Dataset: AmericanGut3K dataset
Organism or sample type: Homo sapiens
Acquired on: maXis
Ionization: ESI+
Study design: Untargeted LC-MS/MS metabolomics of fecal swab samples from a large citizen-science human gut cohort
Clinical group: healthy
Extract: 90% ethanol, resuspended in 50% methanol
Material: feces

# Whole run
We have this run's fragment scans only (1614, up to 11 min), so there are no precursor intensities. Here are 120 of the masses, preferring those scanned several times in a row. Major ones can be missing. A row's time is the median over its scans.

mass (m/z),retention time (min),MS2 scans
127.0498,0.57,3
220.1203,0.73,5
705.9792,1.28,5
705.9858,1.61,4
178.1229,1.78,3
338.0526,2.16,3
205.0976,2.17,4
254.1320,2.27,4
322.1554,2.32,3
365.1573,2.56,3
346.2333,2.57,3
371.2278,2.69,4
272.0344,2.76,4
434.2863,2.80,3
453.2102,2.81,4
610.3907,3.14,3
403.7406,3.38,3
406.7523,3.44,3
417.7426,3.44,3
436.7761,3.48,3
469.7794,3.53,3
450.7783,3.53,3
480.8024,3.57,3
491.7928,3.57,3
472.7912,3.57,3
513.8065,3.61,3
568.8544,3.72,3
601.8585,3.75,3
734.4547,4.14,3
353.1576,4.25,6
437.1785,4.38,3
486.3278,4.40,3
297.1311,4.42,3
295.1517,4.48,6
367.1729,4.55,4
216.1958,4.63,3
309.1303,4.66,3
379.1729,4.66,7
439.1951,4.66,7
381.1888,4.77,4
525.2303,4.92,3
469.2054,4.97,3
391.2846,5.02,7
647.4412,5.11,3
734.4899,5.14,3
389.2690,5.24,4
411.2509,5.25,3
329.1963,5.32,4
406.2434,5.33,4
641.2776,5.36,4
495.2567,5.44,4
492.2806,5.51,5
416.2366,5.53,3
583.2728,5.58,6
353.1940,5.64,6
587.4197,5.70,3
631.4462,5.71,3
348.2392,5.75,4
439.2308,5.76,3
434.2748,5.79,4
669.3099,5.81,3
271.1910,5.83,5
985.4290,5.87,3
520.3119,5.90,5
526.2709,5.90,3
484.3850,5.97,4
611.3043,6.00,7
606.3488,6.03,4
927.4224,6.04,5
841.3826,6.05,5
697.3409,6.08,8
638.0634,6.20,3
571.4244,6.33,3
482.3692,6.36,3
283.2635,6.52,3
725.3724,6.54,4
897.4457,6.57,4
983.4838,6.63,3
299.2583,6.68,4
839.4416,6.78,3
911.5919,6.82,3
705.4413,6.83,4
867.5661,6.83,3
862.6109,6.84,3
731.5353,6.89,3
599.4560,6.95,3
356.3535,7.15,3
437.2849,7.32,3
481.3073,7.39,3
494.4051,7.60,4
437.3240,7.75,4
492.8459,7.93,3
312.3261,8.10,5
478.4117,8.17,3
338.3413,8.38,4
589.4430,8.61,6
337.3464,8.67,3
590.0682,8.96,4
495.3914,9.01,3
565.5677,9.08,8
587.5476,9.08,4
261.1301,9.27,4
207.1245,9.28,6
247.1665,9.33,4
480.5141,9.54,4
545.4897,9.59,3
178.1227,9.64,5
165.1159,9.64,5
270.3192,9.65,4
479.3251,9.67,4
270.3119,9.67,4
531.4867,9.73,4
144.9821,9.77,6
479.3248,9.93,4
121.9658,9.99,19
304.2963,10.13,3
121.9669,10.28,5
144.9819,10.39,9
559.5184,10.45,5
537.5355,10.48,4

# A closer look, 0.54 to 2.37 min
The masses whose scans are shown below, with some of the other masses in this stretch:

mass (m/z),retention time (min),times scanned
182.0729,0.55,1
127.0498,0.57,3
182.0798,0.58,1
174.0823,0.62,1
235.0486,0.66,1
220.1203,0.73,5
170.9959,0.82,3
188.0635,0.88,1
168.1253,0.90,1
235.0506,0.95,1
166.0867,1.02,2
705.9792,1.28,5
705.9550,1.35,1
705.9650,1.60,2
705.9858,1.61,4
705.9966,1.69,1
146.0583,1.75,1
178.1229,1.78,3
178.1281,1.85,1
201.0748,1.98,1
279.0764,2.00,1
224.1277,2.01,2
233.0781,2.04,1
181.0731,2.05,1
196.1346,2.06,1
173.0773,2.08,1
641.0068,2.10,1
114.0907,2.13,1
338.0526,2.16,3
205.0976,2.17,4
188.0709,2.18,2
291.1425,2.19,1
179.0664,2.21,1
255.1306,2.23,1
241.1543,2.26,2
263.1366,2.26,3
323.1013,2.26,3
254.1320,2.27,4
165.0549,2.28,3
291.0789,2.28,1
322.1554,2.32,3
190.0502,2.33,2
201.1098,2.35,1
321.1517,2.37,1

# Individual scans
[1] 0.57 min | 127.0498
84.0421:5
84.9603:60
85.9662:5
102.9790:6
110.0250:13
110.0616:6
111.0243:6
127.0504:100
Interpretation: Ion formula probably C5H7N2O2+. A better scan would help confirm this.

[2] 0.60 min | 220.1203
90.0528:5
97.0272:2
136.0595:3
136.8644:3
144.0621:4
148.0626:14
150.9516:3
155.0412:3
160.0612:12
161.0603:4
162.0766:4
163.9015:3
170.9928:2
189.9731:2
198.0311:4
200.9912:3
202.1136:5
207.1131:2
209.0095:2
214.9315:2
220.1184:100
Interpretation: The ion is C10H14N5O+. A better scan would help confirm this.

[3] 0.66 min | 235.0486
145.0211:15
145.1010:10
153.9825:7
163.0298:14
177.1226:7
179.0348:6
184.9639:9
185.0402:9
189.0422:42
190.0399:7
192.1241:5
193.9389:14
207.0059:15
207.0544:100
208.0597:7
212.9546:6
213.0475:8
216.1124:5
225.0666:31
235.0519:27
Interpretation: Reads as metal adduct ion. A better scan would help confirm this.

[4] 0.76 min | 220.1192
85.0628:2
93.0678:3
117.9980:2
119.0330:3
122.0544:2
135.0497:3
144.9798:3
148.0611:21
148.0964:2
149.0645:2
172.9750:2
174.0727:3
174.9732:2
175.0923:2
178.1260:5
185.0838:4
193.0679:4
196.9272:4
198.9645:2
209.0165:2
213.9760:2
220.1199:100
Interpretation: Likely formula C10H13N5O ([M+H]+, ion C10H14N5O+).

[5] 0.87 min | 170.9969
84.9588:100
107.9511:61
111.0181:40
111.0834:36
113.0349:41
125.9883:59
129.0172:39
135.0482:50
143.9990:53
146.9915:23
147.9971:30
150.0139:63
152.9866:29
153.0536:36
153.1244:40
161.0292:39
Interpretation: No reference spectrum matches. Formula: undetermined. Mass differences fit H2O to 152.9866. Fragments with one fitting formula: 111.0181 C4H3N2O2+.

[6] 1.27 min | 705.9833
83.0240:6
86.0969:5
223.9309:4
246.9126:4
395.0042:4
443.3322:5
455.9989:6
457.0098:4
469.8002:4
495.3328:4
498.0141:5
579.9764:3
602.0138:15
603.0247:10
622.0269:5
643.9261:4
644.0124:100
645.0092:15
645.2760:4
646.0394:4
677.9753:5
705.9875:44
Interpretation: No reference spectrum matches. Formula: undetermined. Fragments with one fitting formula: 86.0969 C5H12N+, 83.0240 C3H3N2O+.

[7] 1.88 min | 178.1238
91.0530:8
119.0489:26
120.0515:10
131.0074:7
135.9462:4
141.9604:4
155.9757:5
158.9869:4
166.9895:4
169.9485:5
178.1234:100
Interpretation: The ion is C11H16NO+. A better scan would help confirm this.

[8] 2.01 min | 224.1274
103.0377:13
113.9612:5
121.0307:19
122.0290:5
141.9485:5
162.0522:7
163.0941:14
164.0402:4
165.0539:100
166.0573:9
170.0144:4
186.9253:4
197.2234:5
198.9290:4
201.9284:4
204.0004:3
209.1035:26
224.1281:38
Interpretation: Ion formula probably C12H18NO3+. A better scan would help confirm this.
Assigned peaks:
  224.1281 = C12H18NO3+ (precursor)
  209.1035 = C11H15NO3+•
  165.0539 = C9H9O3+

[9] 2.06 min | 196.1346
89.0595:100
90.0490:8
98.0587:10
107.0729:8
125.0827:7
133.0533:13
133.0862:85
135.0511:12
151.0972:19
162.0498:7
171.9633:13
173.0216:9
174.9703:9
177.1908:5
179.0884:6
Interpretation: Ion formula probably C11H18NO2+. May be an in-source fragment.

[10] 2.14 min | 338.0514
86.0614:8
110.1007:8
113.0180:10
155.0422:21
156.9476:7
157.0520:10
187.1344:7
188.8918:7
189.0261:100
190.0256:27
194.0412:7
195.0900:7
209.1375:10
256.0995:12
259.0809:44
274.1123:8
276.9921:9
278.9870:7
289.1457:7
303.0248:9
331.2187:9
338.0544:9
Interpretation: [M+H]+ of C8H15N7O2S3, probably famotidine, NC(N)=Nc1nc(CSCCC(N)=NS(N)(=O)=O)cs1. A better scan would help confirm this.
Assigned peaks:
  338.0544 = C8H16N7O2S3+ (precursor)
  194.0412 = C5H12N3OS2+
  189.0261 = C5H9N4S2+ from *SCc1csc(N=C(N)N)n1
Chance of each structure for C8H15N7O2S3 [M+H]+:
  famotidine, NC(N)=Nc1nc(CSCCC(N)=NS(N)(=O)=O)cs1 (88%)
  not listed (12%)

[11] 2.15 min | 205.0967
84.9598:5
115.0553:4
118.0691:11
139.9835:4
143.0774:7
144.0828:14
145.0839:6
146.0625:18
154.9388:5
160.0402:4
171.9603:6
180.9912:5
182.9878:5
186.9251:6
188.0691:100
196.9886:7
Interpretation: [M+H]+ of C11H12N2O2, probably Tryptophan, NC(Cc1c[nH]c2ccccc12)C(=O)O. Class: Indoles and derivatives. A better scan would help confirm this.
Assigned peaks:
  188.0691 = C11H10NO2+
Chance of each structure for C11H12N2O2 [M+H]+:
  Tryptophan, NC(Cc1c[nH]c2ccccc12)C(=O)O (87%)
  not listed (13%)

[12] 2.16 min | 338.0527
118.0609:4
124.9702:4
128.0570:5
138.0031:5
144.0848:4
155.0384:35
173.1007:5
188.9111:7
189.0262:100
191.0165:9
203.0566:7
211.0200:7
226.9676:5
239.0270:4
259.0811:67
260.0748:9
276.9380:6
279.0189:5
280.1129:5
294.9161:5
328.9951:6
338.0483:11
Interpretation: [M+H]+ of C8H15N7O2S3, probably famotidine, NC(N)=Nc1nc(CSCCC(N)=NS(N)(=O)=O)cs1.
Assigned peaks:
  338.0483 = C8H16N7O2S3+ (precursor)
  260.0748 = C7H14N7S2+
  189.0262 = C5H9N4S2+ from *SCc1csc(N=C(N)N)n1
  155.0384 = C5H7N4S+ from *Cc1csc(N=C(N)N)n1
  138.0031 = C3H8NOS2+
  118.0609 = C3H8N3O2+
Chance of each structure for C8H15N7O2S3 [M+H]+:
  famotidine, NC(N)=Nc1nc(CSCCC(N)=NS(N)(=O)=O)cs1 (90%)
  not listed (10%)

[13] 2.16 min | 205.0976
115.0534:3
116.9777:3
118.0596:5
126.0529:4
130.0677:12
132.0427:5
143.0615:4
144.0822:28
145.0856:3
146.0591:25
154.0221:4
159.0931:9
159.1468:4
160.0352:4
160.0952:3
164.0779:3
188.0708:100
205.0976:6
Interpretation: [M+H]+ of C11H12N2O2, probably Tryptophan, NC(Cc1c[nH]c2ccccc12)C(=O)O. A better scan would help confirm this.
Assigned peaks:
  205.0976 = C11H13N2O2+ (precursor)
  188.0708 = C11H10NO2+
  146.0591 = C9H8NO+
Chance of each structure for C11H12N2O2 [M+H]+:
  Tryptophan, NC(Cc1c[nH]c2ccccc12)C(=O)O (87%)
  not listed (13%)

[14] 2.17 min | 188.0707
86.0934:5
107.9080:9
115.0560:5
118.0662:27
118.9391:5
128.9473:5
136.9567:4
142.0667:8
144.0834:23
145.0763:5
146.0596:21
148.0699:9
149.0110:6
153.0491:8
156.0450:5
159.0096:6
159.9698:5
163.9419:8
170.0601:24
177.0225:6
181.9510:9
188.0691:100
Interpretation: Appears at about the same time as scan 11, and the two masses fit one molecule, C11H12N2O2, as [M+H]+ there and [M+H-NH3]+ here. The ion is then C11H10NO2+.

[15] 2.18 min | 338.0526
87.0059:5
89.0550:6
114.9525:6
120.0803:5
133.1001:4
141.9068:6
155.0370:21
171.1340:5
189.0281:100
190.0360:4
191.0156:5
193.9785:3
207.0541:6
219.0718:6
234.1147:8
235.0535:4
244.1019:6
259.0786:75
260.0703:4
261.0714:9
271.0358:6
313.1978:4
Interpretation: [M+H]+ of C8H15N7O2S3, probably famotidine, NC(N)=Nc1nc(CSCCC(N)=NS(N)(=O)=O)cs1.
Assigned peaks:
  271.0358 = C6H15N4O2S3+
  259.0786 = C8H15N6S2+ from *N=C(N)CCSCc1csc(N=C(N)N)n1
  219.0718 = C7H15N4S2+
  171.1340 = C6H15N6+
Chance of each structure for C8H15N7O2S3 [M+H]+:
  famotidine, NC(N)=Nc1nc(CSCCC(N)=NS(N)(=O)=O)cs1 (89%)
  not listed (11%)

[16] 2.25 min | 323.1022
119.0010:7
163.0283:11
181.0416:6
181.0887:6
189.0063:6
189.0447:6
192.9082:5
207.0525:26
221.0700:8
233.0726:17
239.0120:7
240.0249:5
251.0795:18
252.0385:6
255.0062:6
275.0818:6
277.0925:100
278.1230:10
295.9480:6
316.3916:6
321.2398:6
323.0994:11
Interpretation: Tentatively CC(C)(C)c1onc(OCP(=O)(O)O)c1CC(N)C(=O)O (C11H19N2O7P, [M+H]+). A better scan would help confirm this.
Assigned peaks:
  323.0994 = C11H20N2O7P+ (precursor)
  277.0925 = C10H18N2O5P+
  251.0795 = C8H16N2O5P+
  240.0249 = C6H11NO7P+
  207.0525 = C6H12N2O4P+
  189.0063 = C5H6N2O4P+
Chance of each structure for C11H19N2O7P [M+H]+:
  CC(C)(C)c1onc(OCP(=O)(O)O)c1CC(N)C(=O)O (60%)
  not listed (40%)

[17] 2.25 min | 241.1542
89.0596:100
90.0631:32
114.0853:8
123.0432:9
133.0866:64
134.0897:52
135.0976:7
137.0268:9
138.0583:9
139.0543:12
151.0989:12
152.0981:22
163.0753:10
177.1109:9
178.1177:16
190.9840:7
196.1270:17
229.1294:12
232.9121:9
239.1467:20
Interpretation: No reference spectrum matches. Formula: undetermined. Fragments with one fitting formula: 133.0866 C6H13O3+, 89.0596 C4H9O2+. Possible markers: 133.0866 (polyethylene glycol unit), 89.0596 (polyethylene glycol unit).

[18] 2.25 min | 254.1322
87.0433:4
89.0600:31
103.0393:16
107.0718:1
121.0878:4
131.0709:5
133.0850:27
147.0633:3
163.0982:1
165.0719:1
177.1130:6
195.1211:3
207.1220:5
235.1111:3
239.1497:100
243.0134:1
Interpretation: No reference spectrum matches. Formula: undetermined.

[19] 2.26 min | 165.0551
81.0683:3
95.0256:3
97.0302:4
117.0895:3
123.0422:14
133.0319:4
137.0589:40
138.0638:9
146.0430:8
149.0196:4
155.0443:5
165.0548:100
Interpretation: Ion formula probably C9H9O3+. A better scan would help confirm this.

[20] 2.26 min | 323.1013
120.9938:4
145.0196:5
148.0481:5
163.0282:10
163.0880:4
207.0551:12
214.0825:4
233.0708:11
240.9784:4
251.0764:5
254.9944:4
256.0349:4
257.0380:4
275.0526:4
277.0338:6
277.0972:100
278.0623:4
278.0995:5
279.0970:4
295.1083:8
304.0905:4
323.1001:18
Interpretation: Ion formula probably C11H20N2O7P+. A better scan would help confirm this.

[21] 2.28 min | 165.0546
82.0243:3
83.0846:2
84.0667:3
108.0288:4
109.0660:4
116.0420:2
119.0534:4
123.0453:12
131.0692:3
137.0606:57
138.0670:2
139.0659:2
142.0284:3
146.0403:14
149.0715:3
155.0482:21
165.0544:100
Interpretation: Ion formula probably C9H9O3+. A better scan would help confirm this.

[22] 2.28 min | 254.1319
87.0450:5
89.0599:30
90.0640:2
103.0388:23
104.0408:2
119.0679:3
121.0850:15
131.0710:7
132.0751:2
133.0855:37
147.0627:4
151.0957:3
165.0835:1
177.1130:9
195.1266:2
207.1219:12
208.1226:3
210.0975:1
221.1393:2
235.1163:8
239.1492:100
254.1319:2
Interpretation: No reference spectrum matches. Formula: undetermined. Fragments with one fitting formula: 121.0850 C5H13O3+.

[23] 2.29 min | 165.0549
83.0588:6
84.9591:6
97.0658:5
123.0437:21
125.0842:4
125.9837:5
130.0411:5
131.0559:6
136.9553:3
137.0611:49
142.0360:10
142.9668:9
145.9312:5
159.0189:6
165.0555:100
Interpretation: Ion formula probably C9H9O3+.

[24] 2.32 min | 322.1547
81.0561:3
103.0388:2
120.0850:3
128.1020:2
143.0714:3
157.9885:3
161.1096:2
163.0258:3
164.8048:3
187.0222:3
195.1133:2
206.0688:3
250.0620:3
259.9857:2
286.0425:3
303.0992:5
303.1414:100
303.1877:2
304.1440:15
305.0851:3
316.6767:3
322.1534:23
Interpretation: Ion formula probably C19H20N3O2+. A better scan would help confirm this.

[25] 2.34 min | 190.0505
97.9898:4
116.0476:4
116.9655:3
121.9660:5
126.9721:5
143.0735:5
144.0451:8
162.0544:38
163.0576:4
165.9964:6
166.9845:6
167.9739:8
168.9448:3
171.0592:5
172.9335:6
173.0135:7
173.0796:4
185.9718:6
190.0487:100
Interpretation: Likely formula C10H7NO3 ([M+H]+, ion C10H8NO3+).

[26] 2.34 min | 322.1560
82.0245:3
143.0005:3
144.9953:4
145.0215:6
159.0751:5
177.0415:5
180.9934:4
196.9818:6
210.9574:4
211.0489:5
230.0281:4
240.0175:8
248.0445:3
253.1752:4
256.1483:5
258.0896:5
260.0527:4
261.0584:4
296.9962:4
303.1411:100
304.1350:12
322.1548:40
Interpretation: Ion formula probably C19H20N3O2+. A better scan would help confirm this.

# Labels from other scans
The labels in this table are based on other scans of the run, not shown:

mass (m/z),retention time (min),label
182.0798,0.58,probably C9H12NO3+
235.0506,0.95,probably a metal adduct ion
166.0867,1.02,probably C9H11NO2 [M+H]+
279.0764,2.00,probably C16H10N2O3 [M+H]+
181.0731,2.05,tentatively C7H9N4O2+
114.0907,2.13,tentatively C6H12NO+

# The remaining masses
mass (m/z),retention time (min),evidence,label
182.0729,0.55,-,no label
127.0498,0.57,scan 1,tentatively C5H7N2O2+
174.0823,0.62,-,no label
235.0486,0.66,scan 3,probably a metal adduct ion
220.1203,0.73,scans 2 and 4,probably C10H13N5O [M+H]+
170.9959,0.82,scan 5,no label
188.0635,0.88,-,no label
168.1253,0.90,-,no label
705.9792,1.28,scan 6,no label
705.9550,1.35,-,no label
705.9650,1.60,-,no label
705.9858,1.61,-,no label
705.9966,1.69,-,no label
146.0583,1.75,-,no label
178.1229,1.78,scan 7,probably C11H16NO+
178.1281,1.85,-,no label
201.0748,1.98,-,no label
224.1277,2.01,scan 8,tentatively C12H18NO3+
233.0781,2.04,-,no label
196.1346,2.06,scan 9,tentatively C11H18NO2+
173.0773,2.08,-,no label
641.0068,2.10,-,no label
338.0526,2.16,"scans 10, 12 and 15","likely famotidine, C8H15N7O2S3 [M+H]+"
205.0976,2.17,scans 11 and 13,"likely Tryptophan, C11H12N2O2 [M+H]+"
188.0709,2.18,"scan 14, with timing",probably [M+H-NH3]+ of the molecule that gives 205.0976 (likely Tryptophan)
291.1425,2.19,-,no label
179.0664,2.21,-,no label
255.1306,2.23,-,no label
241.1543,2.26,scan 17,no label
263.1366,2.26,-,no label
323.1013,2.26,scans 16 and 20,"tentatively CC(C)(C)c1onc(OCP(=O)(O)O)c1CC(N)C(=O)O, C11H19N2O7P [M+H]+"
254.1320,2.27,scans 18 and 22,no label
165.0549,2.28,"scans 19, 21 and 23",tentatively C9H9O3+
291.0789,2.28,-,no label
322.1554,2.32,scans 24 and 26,tentatively C19H20N3O2+
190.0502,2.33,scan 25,probably C10H7NO3 [M+H]+
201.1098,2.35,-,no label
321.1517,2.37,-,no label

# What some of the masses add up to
- At 2.17 min, 2 masses probably come from one molecule, likely Tryptophan (C11H12N2O2): 205.0976 [M+H]+ and 188.0709 [M+H-NH3]+.